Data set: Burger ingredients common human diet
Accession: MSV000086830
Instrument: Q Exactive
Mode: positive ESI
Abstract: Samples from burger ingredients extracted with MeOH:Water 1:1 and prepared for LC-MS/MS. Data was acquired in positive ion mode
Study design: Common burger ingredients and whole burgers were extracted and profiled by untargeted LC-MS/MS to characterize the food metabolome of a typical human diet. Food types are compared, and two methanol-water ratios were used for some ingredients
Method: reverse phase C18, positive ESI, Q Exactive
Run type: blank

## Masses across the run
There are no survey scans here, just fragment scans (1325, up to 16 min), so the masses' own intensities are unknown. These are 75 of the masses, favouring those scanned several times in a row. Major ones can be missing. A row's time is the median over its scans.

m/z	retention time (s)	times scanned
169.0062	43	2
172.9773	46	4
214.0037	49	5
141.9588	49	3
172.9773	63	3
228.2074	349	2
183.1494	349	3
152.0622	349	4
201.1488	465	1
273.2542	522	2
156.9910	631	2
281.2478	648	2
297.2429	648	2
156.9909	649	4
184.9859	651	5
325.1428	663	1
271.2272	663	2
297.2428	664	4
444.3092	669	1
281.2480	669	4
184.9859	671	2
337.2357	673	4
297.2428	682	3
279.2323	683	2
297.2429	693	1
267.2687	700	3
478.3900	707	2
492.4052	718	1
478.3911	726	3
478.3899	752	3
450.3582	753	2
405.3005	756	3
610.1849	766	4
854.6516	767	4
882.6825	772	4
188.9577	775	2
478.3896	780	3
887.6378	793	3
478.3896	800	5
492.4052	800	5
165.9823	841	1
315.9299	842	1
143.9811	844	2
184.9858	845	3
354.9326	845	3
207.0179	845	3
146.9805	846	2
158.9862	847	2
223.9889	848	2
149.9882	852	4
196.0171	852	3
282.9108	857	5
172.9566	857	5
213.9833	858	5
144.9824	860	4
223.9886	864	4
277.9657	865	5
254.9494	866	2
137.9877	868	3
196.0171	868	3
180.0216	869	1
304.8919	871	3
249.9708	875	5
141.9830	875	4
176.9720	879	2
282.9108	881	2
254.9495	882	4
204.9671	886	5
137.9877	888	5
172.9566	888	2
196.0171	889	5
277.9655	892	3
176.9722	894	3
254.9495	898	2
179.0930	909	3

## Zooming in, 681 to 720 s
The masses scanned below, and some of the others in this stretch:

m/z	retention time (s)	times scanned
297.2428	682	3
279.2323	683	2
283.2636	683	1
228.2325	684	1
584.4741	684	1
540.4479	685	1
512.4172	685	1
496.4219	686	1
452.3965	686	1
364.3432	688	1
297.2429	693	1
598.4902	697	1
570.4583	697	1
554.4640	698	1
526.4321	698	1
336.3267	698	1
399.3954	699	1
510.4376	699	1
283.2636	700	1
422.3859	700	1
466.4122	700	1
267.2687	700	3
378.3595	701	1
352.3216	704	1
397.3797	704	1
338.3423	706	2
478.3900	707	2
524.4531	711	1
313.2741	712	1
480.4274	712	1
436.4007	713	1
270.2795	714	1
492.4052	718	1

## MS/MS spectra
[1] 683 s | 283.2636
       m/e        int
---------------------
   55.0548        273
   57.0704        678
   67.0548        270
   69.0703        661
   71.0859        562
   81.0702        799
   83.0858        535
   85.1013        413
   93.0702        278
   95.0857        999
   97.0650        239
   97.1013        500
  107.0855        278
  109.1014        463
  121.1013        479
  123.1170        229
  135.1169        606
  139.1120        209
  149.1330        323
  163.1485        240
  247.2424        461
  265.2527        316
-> Composition C18H35O2+; not identified further.
Fragment ions:
  m/z 55.0548 C4H7+
  m/z 57.0704 C4H9+
  m/z 67.0548 C5H7+
  m/z 69.0703 C5H9+
  m/z 71.0859 C5H11+
  m/z 81.0702 C6H9+
  m/z 83.0858 C6H11+
  m/z 85.1013 C6H13+ loss of C12H22O2
  m/z 93.0702 C7H9+
  m/z 95.0857 C7H11+ loss of C11H24O2
  m/z 97.0650 C6H9O+ loss of C12H26O
  m/z 97.1013 C7H13+ loss of C11H22O2
  m/z 107.0855 C8H11+
  m/z 109.1014 C8H13+ loss of C10H22O2
  m/z 121.1013 C9H13+
  m/z 123.1170 C9H15+ loss of C9H20O2
  m/z 135.1169 C10H15+
  m/z 139.1120 C9H15O+ loss of C9H20O
  m/z 149.1330 C11H17+
  m/z 247.2424 C18H31+ loss of 2 H2O
  m/z 265.2527 C18H33O+ loss of H2O

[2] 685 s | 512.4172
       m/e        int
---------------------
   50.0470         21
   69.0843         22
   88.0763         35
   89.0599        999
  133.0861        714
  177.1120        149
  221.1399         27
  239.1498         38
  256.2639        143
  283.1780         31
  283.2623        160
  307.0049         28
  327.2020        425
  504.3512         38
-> C26H58NO8+; most likely C26H54O8 as [M+NH4]+. No structure assigned.
Fragment ions:
  m/z 89.0599 C4H9O2+
  m/z 133.0861 C6H13O3+
  m/z 177.1120 C8H17O4+
  m/z 256.2639 C16H34NO+
  m/z 327.2020 C14H31O8+ loss of C12H27N

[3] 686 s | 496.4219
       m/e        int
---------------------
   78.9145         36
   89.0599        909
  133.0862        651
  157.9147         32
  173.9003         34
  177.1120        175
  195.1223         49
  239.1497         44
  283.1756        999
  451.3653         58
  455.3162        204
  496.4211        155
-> C26H58NO7+; most likely C26H54O7 as [M+NH4]+. No structure assigned.
Fragment ions:
  m/z 195.1223 C8H19O5+
  m/z 239.1497 C10H23O6+
  m/z 283.1756 C12H27O7+
  m/z 496.4211 C26H58NO7+ (precursor)

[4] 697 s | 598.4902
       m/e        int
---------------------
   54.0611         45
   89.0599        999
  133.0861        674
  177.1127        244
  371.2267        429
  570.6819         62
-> C31H68NO9+; most likely C31H64O9 as [M+NH4]+. No structure assigned.
Ranked candidates for C31H64O9 [M+NH4]+:
  CCCCCCCCCCCCCCCOCCOCCOCCOCCOCCOCCOCCOCCO: 0.26
  CCCCCCCCCCCCCC(C)OCCOCCOCCOCCOCCOCCOCCOCCO (in silico): 0.05
  CC(C)CCCC(C)CCCC(C)CCOCCOCCOCCOCCOCCOCCOCCOCCO: 0.04
  other: 0.65

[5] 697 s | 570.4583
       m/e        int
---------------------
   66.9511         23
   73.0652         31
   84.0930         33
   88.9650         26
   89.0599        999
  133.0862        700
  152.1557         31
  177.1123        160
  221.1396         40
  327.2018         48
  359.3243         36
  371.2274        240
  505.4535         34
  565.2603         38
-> C29H64NO9+; most likely C29H60O9 as [M+NH4]+. No structure assigned.
Fragment ions:
  m/z 89.0599 C4H9O2+
  m/z 133.0862 C6H13O3+
  m/z 177.1123 C8H17O4+
  m/z 221.1396 C10H21O5+
  m/z 327.2018 C14H31O8+
  m/z 371.2274 C16H35O9+ loss of C13H29N
Ranked candidates for C29H60O9 [M+NH4]+:
  CCCCCCCCCCCC(C)OCCOCCOCCOCCOCCOCCOCCOCCO: 0.26
  CCCCCCCCCCCCCOCCOCCOCCOCCOCCOCCOCCOCCO: 0.14
  CCCCCCCCCCC(CC)OCCOCCOCCOCCOCCOCCOCCOCCO (in silico): 0.04
  CCCCCCC(CCCCCC)OCCOCCOCCOCCOCCOCCOCCOCCO (in silico): 0.03
  other: 0.53

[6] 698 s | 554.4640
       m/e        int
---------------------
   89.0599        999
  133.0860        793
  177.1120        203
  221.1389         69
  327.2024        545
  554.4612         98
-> C29H64NO8+; most likely C29H60O8 as [M+NH4]+. No structure assigned.
Fragment ions:
  m/z 327.2024 C14H31O8+
  m/z 554.4612 C29H64NO8+ (precursor)
Ranked candidates for C29H60O8 [M+NH4]+:
  CCCCCCCCCCCCCCCOCCOCCOCCOCCOCCOCCOCCO: 0.24
  CCCCCCCCCCCCCC(C)OCCOCCOCCOCCOCCOCCOCCO (in silico): 0.06
  other: 0.70

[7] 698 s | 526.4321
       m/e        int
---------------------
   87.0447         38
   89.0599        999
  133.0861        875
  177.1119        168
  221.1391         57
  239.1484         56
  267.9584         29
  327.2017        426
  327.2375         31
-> C27H60NO8+; most likely C27H56O8 as [M+NH4]+. No structure assigned.
Fragment ions:
  m/z 239.1484 C10H23O6+
  m/z 327.2017 C14H31O8+ loss of C13H29N
Ranked candidates for C27H56O8 [M+NH4]+:
  CCCCCCCCCCCCCOCCOCCOCCOCCOCCOCCOCCO: 0.19
  CCCCCCCCCCCC(C)OCCOCCOCCOCCOCCOCCOCCO (in silico): 0.10
  other: 0.71

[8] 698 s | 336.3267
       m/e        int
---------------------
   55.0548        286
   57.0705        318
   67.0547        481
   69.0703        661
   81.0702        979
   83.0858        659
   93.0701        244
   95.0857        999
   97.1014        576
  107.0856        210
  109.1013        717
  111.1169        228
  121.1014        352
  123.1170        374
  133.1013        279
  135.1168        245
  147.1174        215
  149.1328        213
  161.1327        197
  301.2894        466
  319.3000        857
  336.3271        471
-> Composition C22H42NO+; not identified further.
Fragment ions:
  m/z 55.0548 C4H7+
  m/z 57.0705 C4H9+
  m/z 67.0547 C5H7+
  m/z 69.0703 C5H9+
  m/z 81.0702 C6H9+
  m/z 83.0858 C6H11+
  m/z 93.0701 C7H9+
  m/z 95.0857 C7H11+
  m/z 97.1014 C7H13+
  m/z 107.0856 C8H11+
  m/z 109.1013 C8H13+
  m/z 111.1169 C8H15+
  m/z 121.1014 C9H13+
  m/z 123.1170 C9H15+
  m/z 133.1013 C10H13+
  m/z 135.1168 C10H15+
  m/z 147.1174 C11H15+
  m/z 149.1328 C11H17+ loss of C11H25NO
  m/z 161.1327 C12H17+
  m/z 301.2894 C22H37+ loss of H2O + NH3
  m/z 319.3000 C22H39O+ loss of NH3
  m/z 336.3271 C22H42NO+ (precursor)

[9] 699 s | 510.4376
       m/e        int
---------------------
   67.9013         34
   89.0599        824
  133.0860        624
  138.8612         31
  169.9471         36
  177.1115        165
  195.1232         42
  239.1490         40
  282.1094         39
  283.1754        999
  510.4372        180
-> C27H60NO7+; most likely C27H56O7 as [M+NH4]+. No structure assigned.
Fragment ions:
  m/z 195.1232 C8H19O5+
  m/z 283.1754 C12H27O7+
  m/z 510.4372 C27H60NO7+ (precursor)
Ranked candidates for C27H56O7 [M+NH4]+:
  CCCCCCCCCCCCCCCOCCOCCOCCOCCOCCOCCO: 0.36
  CCCCCCCCCCCCCC(C)OCCOCCOCCOCCOCCOCCO (in silico): 0.07
  other: 0.57

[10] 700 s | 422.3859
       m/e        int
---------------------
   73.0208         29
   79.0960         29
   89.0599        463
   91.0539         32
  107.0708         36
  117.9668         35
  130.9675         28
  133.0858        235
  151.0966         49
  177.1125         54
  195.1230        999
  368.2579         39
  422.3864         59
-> C23H52NO5+; most likely C23H48O5 as [M+NH4]+. No structure assigned.
Fragment ions:
  m/z 151.0966 C6H15O4+
  m/z 195.1230 C8H19O5+
  m/z 422.3864 C23H52NO5+ (precursor)
Ranked candidates for C23H48O5 [M+NH4]+:
  2-[2-[2-(2-pentadecoxyethoxy)ethoxy]ethoxy]ethanol, CCCCCCCCCCCCCCCOCCOCCOCCOCCO: 0.48
  other: 0.52

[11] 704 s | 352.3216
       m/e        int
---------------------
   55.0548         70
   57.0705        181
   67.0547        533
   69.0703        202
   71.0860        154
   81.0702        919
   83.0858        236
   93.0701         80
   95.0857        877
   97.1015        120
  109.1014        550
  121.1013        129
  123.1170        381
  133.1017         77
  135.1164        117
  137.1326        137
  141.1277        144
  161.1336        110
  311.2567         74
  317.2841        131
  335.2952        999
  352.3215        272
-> Composition C22H42NO2+; not identified further.
Fragment ions:
  m/z 55.0548 C4H7+
  m/z 57.0705 C4H9+
  m/z 67.0547 C5H7+
  m/z 69.0703 C5H9+
  m/z 71.0860 C5H11+
  m/z 81.0702 C6H9+
  m/z 83.0858 C6H11+
  m/z 93.0701 C7H9+
  m/z 95.0857 C7H11+
  m/z 97.1015 C7H13+
  m/z 109.1014 C8H13+
  m/z 121.1013 C9H13+
  m/z 123.1170 C9H15+
  m/z 133.1017 C10H13+
  m/z 135.1164 C10H15+
  m/z 137.1326 C10H17+
  m/z 141.1277 C9H17O+
  m/z 161.1336 C12H17+
  m/z 317.2841 C22H37O+ loss of H2O + NH3
  m/z 335.2952 C22H39O2+ loss of NH3
  m/z 352.3215 C22H42NO2+ (precursor)

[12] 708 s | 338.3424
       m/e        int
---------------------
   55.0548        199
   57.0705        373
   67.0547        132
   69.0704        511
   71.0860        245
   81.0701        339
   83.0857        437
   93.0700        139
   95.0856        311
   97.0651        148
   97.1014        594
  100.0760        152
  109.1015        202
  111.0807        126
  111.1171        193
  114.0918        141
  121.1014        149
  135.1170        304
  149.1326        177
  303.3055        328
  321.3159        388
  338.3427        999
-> Lipid FA 22:1 amide (C22H43NO, [M+H]+), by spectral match.
Fragment ions:
  m/z 55.0548 C4H7+
  m/z 57.0705 C4H9+
  m/z 67.0547 C5H7+
  m/z 69.0704 C5H9+
  m/z 71.0860 C5H11+
  m/z 81.0701 C6H9+
  m/z 83.0857 C6H11+
  m/z 93.0700 C7H9+
  m/z 95.0856 C7H11+
  m/z 97.0651 C6H9O+
  m/z 97.1014 C7H13+
  m/z 100.0760 C5H10NO+
  m/z 109.1015 C8H13+
  m/z 111.0807 C7H11O+
  m/z 111.1171 C8H15+
  m/z 114.0918 C6H12NO+
  m/z 121.1014 C9H13+
  m/z 135.1170 C10H15+
  m/z 149.1326 C11H17+
  m/z 303.3055 C22H39+ loss of H2O + NH3
  m/z 321.3159 C22H41O+ loss of NH3
  m/z 338.3427 C22H44NO+ (precursor)

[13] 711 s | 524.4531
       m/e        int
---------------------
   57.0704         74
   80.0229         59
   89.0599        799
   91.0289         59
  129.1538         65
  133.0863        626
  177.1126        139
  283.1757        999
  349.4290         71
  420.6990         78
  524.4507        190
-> C28H62NO7+; most likely C28H58O7 as [M+NH4]+. No structure assigned.
Fragment ions:
  m/z 57.0704 C4H9+
  m/z 283.1757 C12H27O7+
  m/z 524.4507 C28H62NO7+ (precursor)
Ranked candidates for C28H58O7 [M+NH4]+:
  CCCCCCCCCCCCCCCCOCCOCCOCCOCCOCCOCCO: 0.45
  CCCCCCCCCCCCCCC(C)OCCOCCOCCOCCOCCOCCO (in silico): 0.04
  other: 0.51

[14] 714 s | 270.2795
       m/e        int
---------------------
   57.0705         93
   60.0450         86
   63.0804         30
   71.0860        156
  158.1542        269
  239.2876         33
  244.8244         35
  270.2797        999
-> C17H36NO+; most likely C17H35NO as [M+H]+. No structure assigned.
Fragment ions:
  m/z 57.0705 C4H9+
  m/z 60.0450 C2H6NO+
  m/z 71.0860 C5H11+ loss of C12H25NO
  m/z 158.1542 C9H20NO+ loss of C8H16
  m/z 270.2797 C17H36NO+ (precursor)
Ranked candidates for C17H35NO [M+H]+:
  N,N-bis(2-ethylhexyl)formamide, CCCCC(CC)CN(C=O)CC(CC)CCCC: 0.28
  N,N-dioctylformamide, CCCCCCCCN(C=O)CCCCCCCC: 0.06
  N-octylnonanamide, CCCCCCCCNC(=O)CCCCCCCC: 0.04
  other: 0.62

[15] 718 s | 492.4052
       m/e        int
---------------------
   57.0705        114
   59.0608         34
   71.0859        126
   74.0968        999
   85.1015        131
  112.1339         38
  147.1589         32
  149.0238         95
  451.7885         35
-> Composition C30H54NO4+; not identified further.
Fragment ions:
  m/z 57.0705 C4H9+
  m/z 71.0859 C5H11+
  m/z 85.1015 C6H13+
  m/z 149.0238 C8H5O3+

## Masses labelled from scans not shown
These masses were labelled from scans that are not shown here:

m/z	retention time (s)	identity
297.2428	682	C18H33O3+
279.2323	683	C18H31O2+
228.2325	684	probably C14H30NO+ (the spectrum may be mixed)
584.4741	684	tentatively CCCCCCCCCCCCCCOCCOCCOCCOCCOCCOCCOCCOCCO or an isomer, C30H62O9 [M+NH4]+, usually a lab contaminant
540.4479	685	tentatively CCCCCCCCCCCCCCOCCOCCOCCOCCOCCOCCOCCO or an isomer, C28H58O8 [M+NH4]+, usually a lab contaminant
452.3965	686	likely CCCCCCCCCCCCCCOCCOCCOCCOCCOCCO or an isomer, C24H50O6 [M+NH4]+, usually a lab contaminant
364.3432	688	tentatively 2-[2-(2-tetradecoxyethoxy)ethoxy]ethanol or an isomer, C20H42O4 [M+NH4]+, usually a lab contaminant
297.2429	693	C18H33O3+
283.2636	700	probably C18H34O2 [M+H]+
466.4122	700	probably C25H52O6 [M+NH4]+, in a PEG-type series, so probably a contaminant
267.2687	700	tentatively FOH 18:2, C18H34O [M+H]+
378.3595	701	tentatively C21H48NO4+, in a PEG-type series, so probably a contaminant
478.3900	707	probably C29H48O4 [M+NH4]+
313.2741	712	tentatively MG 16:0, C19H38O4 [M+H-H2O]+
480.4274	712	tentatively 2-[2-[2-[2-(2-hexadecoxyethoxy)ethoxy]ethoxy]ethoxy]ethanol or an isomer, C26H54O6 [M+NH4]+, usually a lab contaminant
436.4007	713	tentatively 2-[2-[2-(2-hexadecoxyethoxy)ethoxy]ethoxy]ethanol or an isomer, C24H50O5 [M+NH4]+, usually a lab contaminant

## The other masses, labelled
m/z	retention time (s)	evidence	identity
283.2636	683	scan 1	C18H35O2+
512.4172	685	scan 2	probably C26H54O8 [M+NH4]+
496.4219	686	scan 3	probably C26H54O7 [M+NH4]+, in a PEG-type series, so probably a contaminant
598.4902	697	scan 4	probably C31H64O9 [M+NH4]+, in a PEG-type series, so probably a contaminant
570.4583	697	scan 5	probably C29H60O9 [M+NH4]+
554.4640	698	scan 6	probably C29H60O8 [M+NH4]+, in a PEG-type series, so probably a contaminant
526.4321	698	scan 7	probably C27H56O8 [M+NH4]+
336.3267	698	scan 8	C22H42NO+
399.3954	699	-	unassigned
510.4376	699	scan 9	probably C27H56O7 [M+NH4]+, in a PEG-type series, so probably a contaminant
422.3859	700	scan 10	probably C23H48O5 [M+NH4]+, in a PEG-type series, so probably a contaminant
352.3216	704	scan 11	C22H42NO2+
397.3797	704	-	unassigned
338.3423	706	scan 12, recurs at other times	putatively FA 22:1 amide, C22H43NO [M+H]+, usually a lab contaminant (perhaps background, or a peak's tail)
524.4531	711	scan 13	probably C28H58O7 [M+NH4]+
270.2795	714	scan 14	probably C17H35NO [M+H]+
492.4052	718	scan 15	C30H54NO4+